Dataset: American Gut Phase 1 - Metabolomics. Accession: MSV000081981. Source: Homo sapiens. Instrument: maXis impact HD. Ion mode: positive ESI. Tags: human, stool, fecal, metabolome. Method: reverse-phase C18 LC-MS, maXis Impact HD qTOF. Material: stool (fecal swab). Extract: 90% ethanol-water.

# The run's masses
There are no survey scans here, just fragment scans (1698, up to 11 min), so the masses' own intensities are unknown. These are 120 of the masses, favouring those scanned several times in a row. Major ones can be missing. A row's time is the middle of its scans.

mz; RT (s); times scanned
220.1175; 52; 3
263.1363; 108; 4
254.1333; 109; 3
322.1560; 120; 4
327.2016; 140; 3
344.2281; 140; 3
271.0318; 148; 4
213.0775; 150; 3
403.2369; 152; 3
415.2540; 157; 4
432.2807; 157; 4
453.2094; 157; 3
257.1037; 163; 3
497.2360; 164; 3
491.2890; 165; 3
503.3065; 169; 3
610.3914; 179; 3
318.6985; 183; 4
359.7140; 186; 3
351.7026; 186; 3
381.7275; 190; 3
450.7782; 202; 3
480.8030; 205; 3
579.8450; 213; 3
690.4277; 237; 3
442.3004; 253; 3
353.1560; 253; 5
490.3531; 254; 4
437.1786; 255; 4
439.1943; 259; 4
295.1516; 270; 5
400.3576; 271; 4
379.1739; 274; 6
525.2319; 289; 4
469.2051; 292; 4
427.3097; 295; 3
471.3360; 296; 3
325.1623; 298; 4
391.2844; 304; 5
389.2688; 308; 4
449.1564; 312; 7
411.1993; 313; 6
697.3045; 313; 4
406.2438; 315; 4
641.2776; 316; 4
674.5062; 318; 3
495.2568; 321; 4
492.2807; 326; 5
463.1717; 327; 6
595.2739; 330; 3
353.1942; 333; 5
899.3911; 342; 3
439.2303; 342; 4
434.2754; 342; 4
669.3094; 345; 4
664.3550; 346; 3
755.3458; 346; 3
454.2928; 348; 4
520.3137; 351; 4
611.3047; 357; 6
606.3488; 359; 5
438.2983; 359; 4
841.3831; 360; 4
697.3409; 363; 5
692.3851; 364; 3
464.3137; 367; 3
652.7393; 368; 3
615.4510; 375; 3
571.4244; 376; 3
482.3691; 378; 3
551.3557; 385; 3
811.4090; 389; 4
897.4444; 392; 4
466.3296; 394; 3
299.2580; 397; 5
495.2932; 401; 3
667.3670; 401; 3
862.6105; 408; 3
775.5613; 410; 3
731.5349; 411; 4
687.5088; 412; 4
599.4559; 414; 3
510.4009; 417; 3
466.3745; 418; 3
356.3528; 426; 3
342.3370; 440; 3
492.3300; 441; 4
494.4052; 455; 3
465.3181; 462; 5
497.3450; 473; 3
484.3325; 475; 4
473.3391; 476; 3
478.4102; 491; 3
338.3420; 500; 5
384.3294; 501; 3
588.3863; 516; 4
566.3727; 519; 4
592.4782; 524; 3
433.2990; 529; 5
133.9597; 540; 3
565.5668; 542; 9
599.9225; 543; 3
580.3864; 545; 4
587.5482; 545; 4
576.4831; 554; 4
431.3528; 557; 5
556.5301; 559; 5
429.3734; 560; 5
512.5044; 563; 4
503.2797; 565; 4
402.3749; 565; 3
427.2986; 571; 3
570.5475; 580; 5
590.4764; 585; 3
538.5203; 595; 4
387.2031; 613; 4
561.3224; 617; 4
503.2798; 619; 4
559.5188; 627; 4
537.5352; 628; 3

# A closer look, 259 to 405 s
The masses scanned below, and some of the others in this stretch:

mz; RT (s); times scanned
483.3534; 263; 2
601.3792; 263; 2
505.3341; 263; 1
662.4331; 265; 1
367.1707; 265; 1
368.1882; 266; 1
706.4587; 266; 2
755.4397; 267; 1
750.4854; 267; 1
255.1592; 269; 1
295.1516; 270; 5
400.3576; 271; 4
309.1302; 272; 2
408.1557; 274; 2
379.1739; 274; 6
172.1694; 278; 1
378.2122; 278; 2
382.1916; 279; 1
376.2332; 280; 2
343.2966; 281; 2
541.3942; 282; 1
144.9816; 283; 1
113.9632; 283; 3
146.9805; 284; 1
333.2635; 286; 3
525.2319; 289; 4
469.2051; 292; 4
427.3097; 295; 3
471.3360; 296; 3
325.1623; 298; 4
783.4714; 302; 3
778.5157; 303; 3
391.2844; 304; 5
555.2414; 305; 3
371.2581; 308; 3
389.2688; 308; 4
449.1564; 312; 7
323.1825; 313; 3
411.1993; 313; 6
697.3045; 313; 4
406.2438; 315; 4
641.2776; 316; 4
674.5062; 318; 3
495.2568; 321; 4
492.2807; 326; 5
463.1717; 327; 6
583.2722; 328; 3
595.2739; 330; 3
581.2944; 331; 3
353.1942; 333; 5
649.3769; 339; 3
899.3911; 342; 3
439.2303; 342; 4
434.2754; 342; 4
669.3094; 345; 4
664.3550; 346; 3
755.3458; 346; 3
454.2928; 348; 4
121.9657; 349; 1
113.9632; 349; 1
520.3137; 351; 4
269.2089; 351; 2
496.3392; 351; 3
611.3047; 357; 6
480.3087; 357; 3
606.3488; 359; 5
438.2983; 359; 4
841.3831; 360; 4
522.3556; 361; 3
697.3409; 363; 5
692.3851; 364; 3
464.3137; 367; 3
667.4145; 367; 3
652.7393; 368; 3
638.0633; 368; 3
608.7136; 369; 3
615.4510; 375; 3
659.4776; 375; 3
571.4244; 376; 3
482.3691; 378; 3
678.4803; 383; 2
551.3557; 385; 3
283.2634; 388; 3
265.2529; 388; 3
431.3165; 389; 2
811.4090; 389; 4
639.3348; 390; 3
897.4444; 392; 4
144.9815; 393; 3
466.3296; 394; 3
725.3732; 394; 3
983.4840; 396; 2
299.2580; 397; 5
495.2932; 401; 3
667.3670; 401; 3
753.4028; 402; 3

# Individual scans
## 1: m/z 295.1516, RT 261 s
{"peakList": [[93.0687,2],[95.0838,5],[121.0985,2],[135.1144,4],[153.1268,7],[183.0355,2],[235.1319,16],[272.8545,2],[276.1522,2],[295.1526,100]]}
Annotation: C14H24NaO5+; most likely C14H24O5 as [M+Na]+. No structure assigned. (p = 0.73).
Fragment ions:
- m/z 295.1526 C14H24NaO5+ (precursor)
- m/z 235.1319 C14H19O3+
- m/z 153.1268 C10H17O+ (C4H7NaO4 lost)
Structure candidates for C14H24O5 [M+Na]+, most likely first:
- CC(=O)OC1CC(C(C)(C)O)C(OC(C)=O)CC1C: 19%
- CC(=O)OCC(C)(OC(C)=O)C1CCC(CO)CC1 (in silico): 4%
- something else: 77%

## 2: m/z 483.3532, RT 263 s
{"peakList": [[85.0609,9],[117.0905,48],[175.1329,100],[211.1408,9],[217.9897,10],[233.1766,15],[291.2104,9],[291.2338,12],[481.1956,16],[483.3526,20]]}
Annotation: [M+H]+ of C24H50O9, probably PPG (8), CC(O)COC(C)COC(C)COC(C)COC(C)COC(C)COC(C)COC(C)CO. (p = 0.82).
Fragment ions:
- m/z 483.3526 C24H51O9+ (precursor)
- m/z 175.1329 C9H19O3+
- m/z 117.0905 C6H13O2+
Structure candidates for C24H50O9 [M+H]+, most likely first:
- PPG (8), CC(O)COC(C)COC(C)COC(C)COC(C)COC(C)COC(C)COC(C)CO: 82%
- CC(O)COC(C)COC(C)COC(C)COCC(C)OCC(C)OCC(C)OCC(C)O: 4%
- something else: 14%

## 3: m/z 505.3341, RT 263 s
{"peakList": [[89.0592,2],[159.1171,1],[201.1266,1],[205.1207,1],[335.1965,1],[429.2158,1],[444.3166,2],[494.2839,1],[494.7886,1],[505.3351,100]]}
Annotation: Appears at about the same time as scan 2, and the two masses fit one molecule, C24H50O9, as [M+H]+ there and [M+Na]+ here. That would make the ion C24H50NaO9+.

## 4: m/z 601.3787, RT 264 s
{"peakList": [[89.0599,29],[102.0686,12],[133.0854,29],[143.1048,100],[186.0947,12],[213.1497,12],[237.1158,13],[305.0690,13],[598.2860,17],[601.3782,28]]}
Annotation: Best ion formula, uncertain: C28H57O13+. This scan alone may not settle the call. Some main peaks are unassigned, so the spectrum may be mixed.

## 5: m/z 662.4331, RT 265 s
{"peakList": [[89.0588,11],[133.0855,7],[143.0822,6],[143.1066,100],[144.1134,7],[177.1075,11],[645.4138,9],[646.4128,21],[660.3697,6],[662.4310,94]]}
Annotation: Best ion formula, uncertain: C30H64NO14+. (p = 0.58).
Fragment ions:
- m/z 662.4310 C30H64NO14+ (precursor)
- m/z 143.1066 C8H15O2+
- m/z 133.0855 C6H13O3+
- m/z 89.0588 C4H9O2+

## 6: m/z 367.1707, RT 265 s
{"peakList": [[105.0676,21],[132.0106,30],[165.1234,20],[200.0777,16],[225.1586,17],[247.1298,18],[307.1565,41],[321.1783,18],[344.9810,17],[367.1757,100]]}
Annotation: Not annotated.

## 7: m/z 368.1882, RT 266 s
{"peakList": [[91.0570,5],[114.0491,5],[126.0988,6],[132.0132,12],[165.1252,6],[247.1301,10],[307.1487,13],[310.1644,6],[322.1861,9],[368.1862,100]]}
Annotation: Ion formula C19H30NO4S+; adduct and structure open. This scan alone may not settle the call.

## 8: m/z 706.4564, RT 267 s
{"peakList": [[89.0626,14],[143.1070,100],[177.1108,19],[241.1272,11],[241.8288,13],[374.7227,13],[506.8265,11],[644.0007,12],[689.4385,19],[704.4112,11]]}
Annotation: Best ion formula, uncertain: C32H68NO15+. This scan alone may not settle the call. (p = 0.81).
Fragment ions:
- m/z 241.1272 C9H21O7+
- m/z 177.1108 C8H17O4+
- m/z 143.1070 C8H15O2+

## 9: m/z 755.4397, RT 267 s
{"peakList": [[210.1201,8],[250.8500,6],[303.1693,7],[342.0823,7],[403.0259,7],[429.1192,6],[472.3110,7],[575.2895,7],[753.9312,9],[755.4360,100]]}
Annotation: Best ion formula, uncertain: C34H68NaO16+. Another ion of the same compound would help confirm this.

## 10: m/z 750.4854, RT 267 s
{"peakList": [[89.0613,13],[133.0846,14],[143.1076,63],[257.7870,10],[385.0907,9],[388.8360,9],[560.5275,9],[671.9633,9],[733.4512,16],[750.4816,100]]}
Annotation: Best ion formula, uncertain: C34H72NO16+. This scan alone may not settle the call.

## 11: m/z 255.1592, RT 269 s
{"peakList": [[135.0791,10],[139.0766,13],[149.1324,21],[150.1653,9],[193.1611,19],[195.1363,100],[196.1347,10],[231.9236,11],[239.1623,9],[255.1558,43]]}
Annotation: Ion formula C14H23O4+; adduct and structure open. This scan alone may not settle the call.

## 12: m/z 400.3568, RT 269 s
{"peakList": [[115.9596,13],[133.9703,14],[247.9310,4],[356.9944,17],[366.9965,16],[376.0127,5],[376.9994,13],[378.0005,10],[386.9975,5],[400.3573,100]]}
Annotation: Best ion formula, uncertain: C27H46NO+. This scan alone may not settle the call.

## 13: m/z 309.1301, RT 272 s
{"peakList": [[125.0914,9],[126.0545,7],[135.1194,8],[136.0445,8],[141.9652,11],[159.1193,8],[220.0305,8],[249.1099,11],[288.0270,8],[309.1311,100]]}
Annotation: Best ion formula, uncertain: C14H22NaO6+. This scan alone may not settle the call.

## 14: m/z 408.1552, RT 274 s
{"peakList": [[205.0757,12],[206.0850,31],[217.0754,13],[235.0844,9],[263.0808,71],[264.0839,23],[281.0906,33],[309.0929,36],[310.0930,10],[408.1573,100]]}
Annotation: C22H22N3O5+; most likely C22H21N3O5 as [M+H]+. No structure assigned. This scan alone may not settle the call. (p = 0.80).
Fragment ions:
- m/z 408.1573 C22H22N3O5+ (precursor)
- m/z 310.0930 C17H14N2O4+•
- m/z 281.0906 C16H13N2O3+ (C6H9NO2 lost)
- m/z 263.0808 C16H11N2O2+ (C6H11NO3 lost)
- m/z 235.0844 C12H13NO4+•
- m/z 217.0754 C15H9N2+ (C7H13NO5 lost)
- m/z 205.0757 C14H9N2+
Structure candidates for C22H21N3O5 [M+H]+, most likely first:
- CC(C)C(NC(=O)c1cc2c([nH]c3ccccc32)c(-c2ccc(CO)o2)n1)C(=O)O (in silico): 15%
- something else: 85%

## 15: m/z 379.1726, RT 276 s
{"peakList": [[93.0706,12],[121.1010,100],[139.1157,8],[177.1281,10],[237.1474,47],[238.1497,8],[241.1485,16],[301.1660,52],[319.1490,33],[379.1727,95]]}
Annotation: Best ion formula, uncertain: C20H27O7+. This scan alone may not settle the call. (p = 0.80).
Fragment ions:
- m/z 379.1727 C20H27O7+ (precursor)
- m/z 237.1474 C14H21O3+ (C6H6O4 lost)
- m/z 177.1281 C12H17O+
- m/z 121.1010 C9H13+
- m/z 93.0706 C7H9+

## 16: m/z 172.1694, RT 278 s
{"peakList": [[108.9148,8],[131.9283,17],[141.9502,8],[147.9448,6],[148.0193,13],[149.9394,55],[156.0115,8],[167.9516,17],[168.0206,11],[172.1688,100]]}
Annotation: Ion formula C10H22NO+; adduct and structure open. This scan alone may not settle the call.

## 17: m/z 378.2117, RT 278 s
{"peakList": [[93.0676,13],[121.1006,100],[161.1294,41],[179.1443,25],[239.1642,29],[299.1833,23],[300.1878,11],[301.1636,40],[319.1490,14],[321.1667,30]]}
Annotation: Best ion formula, uncertain: C17H32NO8+. This scan alone may not settle the call. (p = 0.86).
Fragment ions:
- m/z 301.1636 C15H25O6+ (C2H7NO2 lost)
- m/z 299.1833 C16H27O5+ (CH5NO3 lost)
- m/z 239.1642 C14H23O3+ (C3H9NO5 lost)
- m/z 121.1006 C9H13+

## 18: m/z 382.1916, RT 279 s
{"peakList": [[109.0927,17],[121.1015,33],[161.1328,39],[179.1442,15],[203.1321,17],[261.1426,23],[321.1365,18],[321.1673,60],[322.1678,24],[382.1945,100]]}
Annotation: Best ion formula, uncertain: C18H30NaO7+. The selected precursor is its M+1 isotope peak.

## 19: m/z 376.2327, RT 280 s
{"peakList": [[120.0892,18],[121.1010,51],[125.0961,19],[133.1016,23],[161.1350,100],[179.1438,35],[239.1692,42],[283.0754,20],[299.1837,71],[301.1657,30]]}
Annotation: Ion formula C18H34NO7+; adduct and structure open. This scan alone may not settle the call.

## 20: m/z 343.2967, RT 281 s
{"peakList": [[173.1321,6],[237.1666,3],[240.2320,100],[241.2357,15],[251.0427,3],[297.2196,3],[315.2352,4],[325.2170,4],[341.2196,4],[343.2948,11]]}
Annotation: Best ion formula, uncertain: C19H39N2O3+. (p = 0.90).
Fragment ions:
- m/z 343.2948 C19H39N2O3+ (precursor)
- m/z 240.2320 C15H30NO+ (C4H9NO2 lost)
- m/z 173.1321 C13H17+

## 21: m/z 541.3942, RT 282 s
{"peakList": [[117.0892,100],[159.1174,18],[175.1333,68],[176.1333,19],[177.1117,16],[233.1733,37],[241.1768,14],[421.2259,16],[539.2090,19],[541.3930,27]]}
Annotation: Ion formula C27H57O10+; adduct and structure open. Some main peaks are unassigned, so the spectrum may be mixed.

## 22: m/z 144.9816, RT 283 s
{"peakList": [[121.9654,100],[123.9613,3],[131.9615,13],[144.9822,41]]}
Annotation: Likely inorganic or metal-containing ion. (p = 0.80)

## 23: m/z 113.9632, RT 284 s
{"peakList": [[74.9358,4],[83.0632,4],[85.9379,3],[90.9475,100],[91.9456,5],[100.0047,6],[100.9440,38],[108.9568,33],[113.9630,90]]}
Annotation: Likely inorganic or metal-containing ion. (p = 0.80)

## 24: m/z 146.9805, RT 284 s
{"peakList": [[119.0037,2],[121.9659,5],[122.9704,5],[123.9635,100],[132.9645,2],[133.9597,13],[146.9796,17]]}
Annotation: Likely inorganic or metal-containing ion. (p = 0.80)

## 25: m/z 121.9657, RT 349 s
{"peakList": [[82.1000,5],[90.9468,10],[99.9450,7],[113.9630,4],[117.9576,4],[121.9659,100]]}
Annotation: Likely inorganic or metal-containing ion. (p = 0.65)

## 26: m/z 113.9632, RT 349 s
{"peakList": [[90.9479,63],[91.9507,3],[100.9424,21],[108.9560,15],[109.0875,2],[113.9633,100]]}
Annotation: Probably not a sample metabolite as such: iron adduct ion, FeC2H4NO+. This scan alone may not settle the call. (p = 0.94)

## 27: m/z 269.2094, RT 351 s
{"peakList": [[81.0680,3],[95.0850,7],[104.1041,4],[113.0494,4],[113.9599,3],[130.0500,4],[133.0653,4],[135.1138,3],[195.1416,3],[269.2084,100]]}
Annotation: Best ion formula, uncertain: C14H30NaO3+. This scan alone may not settle the call.

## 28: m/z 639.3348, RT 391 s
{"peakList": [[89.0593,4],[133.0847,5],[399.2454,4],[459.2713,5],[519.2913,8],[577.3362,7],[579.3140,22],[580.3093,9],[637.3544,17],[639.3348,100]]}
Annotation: Best ion formula, uncertain: C31H52NaO12+. This scan alone may not settle the call. (p = 0.78).
Fragment ions:
- m/z 639.3348 C31H52NaO12+ (precursor)
- m/z 579.3140 C29H48NaO10+ (C2H4O2 lost)
- m/z 577.3362 C30H50NaO9+ (CH2O3 lost)
- m/z 459.2713 C25H40NaO6+ (C6H12O6 lost)
- m/z 133.0847 C6H13O3+
- m/z 89.0593 C4H9O2+

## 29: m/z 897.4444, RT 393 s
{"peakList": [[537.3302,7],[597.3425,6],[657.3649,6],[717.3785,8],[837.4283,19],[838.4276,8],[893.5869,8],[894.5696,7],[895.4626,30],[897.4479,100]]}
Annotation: Best ion formula, uncertain: C43H70NaO18+. This scan alone may not settle the call.

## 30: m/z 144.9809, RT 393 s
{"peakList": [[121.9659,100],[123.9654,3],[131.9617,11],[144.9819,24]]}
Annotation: Likely inorganic or metal-containing ion. (p = 0.80)

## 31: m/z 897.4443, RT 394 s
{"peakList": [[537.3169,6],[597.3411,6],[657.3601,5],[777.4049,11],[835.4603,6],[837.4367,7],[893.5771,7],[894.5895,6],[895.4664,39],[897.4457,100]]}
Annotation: Best ion formula, uncertain: C43H70NaO18+. This scan alone may not settle the call.

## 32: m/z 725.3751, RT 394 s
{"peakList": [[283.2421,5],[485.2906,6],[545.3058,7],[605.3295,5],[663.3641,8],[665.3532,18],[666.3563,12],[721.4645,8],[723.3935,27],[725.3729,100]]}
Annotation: Best ion formula, uncertain: C35H58NaO14+. This scan alone may not settle the call. (p = 0.85).
Fragment ions:
- m/z 725.3729 C35H58NaO14+ (precursor)
- m/z 545.3058 C29H46NaO8+ (C6H12O6 lost)
- m/z 283.2421 C21H31+

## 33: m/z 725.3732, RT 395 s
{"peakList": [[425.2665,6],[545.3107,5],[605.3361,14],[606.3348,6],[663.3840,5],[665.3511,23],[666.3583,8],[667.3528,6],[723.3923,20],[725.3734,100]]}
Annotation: Best ion formula, uncertain: C35H58NaO14+. This scan alone may not settle the call.

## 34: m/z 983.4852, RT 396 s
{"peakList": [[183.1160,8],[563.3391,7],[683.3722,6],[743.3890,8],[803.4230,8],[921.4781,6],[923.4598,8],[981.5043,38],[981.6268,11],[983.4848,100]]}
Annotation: Best ion formula, uncertain: C47H76NaO20+. This scan alone may not settle the call. (p = 0.87).
Fragment ions:
- m/z 983.4848 C47H76NaO20+ (precursor)
- m/z 923.4598 C45H72NaO18+ (C2H4O2 lost)
- m/z 921.4781 C46H74NaO17+ (CH2O3 lost)
- m/z 743.3890 C30H63O20+
- m/z 183.1160 C14H15+

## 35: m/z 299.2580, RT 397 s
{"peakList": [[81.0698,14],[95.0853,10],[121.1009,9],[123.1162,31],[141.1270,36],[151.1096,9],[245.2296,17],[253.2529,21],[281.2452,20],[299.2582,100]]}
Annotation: C18H35O3+; most likely C18H34O3 as [M+H]+. No structure assigned. (p = 0.86).
Fragment ions:
- m/z 299.2582 C18H35O3+ (precursor)
- m/z 281.2452 C18H33O2+ (H2O lost)
- m/z 253.2529 C17H33O+ (CH2O2 lost)
- m/z 141.1270 C9H17O+ (C9H18O2 lost)
- m/z 123.1162 C9H15+ (C9H20O3 lost)
- m/z 121.1009 C9H13+
- m/z 95.0853 C7H11+
- m/z 81.0698 C6H9+
Structure candidates for C18H34O3 [M+H]+, most likely first:
- 10-Oxooctadecanoic acid, CCCCCCCCC(=O)CCCCCCCCC(=O)O: 26%
- FA 18:1+1O, CCCCCCCCC1OC1CCCCCCCC(=O)O: 5%
- something else: 69%

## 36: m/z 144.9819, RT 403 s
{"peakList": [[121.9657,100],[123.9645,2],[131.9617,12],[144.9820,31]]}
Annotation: Likely inorganic or metal-containing ion. (p = 0.80)

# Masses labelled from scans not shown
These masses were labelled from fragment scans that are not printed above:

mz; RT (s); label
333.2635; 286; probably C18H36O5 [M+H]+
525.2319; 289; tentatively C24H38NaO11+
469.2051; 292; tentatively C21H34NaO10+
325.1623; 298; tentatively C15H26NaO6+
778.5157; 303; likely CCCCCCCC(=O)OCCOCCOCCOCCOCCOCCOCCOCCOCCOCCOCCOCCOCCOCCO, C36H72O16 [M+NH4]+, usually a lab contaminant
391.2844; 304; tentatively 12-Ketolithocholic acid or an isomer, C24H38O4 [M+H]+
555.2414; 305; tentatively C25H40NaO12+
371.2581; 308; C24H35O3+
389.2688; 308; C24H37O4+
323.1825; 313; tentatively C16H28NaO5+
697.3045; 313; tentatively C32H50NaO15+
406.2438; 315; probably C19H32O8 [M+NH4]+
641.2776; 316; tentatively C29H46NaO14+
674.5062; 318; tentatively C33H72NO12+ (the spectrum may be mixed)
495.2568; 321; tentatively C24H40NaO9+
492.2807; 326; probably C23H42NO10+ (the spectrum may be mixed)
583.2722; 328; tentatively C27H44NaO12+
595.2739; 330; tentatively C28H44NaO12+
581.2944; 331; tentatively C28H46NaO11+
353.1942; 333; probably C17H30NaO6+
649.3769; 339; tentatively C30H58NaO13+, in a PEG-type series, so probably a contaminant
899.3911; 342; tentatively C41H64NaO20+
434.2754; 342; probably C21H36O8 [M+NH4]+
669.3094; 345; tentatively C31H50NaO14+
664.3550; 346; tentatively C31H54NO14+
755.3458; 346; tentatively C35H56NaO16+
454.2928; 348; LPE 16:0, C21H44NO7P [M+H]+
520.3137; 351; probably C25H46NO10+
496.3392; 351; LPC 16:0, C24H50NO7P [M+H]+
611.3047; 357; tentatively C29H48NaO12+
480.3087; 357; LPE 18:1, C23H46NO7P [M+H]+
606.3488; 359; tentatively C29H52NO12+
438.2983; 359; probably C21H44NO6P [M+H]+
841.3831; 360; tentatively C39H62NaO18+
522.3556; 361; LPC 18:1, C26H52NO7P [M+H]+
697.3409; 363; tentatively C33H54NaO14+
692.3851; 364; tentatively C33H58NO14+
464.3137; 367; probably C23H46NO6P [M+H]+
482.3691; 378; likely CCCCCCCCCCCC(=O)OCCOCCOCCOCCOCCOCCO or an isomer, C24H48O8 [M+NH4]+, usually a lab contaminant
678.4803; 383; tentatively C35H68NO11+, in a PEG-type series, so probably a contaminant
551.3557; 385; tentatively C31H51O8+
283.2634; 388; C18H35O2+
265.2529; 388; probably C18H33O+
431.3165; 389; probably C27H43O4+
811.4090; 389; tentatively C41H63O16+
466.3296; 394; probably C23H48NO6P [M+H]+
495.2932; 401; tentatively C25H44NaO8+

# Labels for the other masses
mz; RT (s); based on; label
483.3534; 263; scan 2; likely PPG (8), C24H50O9 [M+H]+, usually a lab contaminant
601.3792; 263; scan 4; tentatively C28H57O13+ (the spectrum may be mixed)
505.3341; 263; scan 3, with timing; probably [M+Na]+ of the molecule that gives 483.3534 (likely PPG (8)), usually a lab contaminant
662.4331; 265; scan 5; tentatively C30H64NO14+
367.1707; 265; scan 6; unknown
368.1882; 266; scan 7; probably C19H30NO4S+
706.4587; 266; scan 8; tentatively C32H68NO15+
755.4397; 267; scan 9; tentatively C34H68NaO16+
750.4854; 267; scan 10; tentatively C34H72NO16+
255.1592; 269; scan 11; probably C14H23O4+
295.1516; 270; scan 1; probably C14H24O5 [M+Na]+
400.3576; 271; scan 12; tentatively C27H46NO+
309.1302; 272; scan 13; tentatively C14H22NaO6+
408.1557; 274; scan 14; probably C22H21N3O5 [M+H]+
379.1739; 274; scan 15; tentatively C20H27O7+
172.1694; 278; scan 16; probably C10H22NO+
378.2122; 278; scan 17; tentatively C17H32NO8+
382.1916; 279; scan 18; perhaps an isotope peak of C18H30NaO7+
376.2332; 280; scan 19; probably C18H34NO7+
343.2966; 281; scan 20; tentatively C19H39N2O3+
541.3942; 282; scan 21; probably C27H57O10+ (the spectrum may be mixed)
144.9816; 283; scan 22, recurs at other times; probably an inorganic or metal-containing ion (perhaps background, or a peak's tail)
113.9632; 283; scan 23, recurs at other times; probably an inorganic or metal-containing ion (perhaps background, or a peak's tail)
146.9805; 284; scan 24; probably an inorganic or metal-containing ion
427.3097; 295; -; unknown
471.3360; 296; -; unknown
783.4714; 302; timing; probably [M+Na]+ of the molecule that gives 778.5157 (C36H72O16), usually a lab contaminant
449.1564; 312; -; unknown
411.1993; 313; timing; probably [M+Na]+ of the molecule that gives 406.2438 (C19H32O8)
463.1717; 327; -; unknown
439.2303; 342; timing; probably [M+Na]+ of the molecule that gives 434.2754 (C21H36O8)
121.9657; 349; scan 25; probably an inorganic or metal-containing ion
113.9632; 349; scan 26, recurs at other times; probably an iron adduct ion (perhaps background, or a peak's tail)
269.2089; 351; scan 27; tentatively C14H30NaO3+
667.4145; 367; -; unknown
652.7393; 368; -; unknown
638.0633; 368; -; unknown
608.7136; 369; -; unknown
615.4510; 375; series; probably an ethoxylated polymer, in a series 44.026 Da apart in neutral mass
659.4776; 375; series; probably an ethoxylated polymer, in a series 44.026 Da apart in neutral mass
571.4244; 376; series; probably an ethoxylated polymer, in a series 44.026 Da apart in neutral mass
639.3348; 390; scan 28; tentatively C31H52NaO12+
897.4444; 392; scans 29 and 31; tentatively C43H70NaO18+
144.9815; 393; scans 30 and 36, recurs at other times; probably an inorganic or metal-containing ion (perhaps background, or a peak's tail)
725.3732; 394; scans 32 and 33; tentatively C35H58NaO14+
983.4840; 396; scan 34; tentatively C47H76NaO20+
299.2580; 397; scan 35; probably C18H34O3 [M+H]+
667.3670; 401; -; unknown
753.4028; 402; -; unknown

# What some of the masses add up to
- At 263 s, 2 masses probably come from one molecule, likely PPG (8) (C24H50O9), usually a lab contaminant: 483.3534 [M+H]+ and 505.3341 [M+Na]+.
- At 303 s, 2 masses probably come from one molecule, likely CCCCCCCC(=O)OCCOCCOCCOCCOCCOCCOCCOCCOCCOCCOCCOCCOCCOCCO (C36H72O16), usually a lab contaminant: 778.5157 [M+NH4]+ and 783.4714 [M+Na]+.
- At 315 s, 2 masses probably come from one molecule, C19H32O8: 406.2438 [M+NH4]+ and 411.1993 [M+Na]+.
- At 342 s, 2 masses probably come from one molecule, C21H36O8: 434.2754 [M+NH4]+ and 439.2303 [M+Na]+.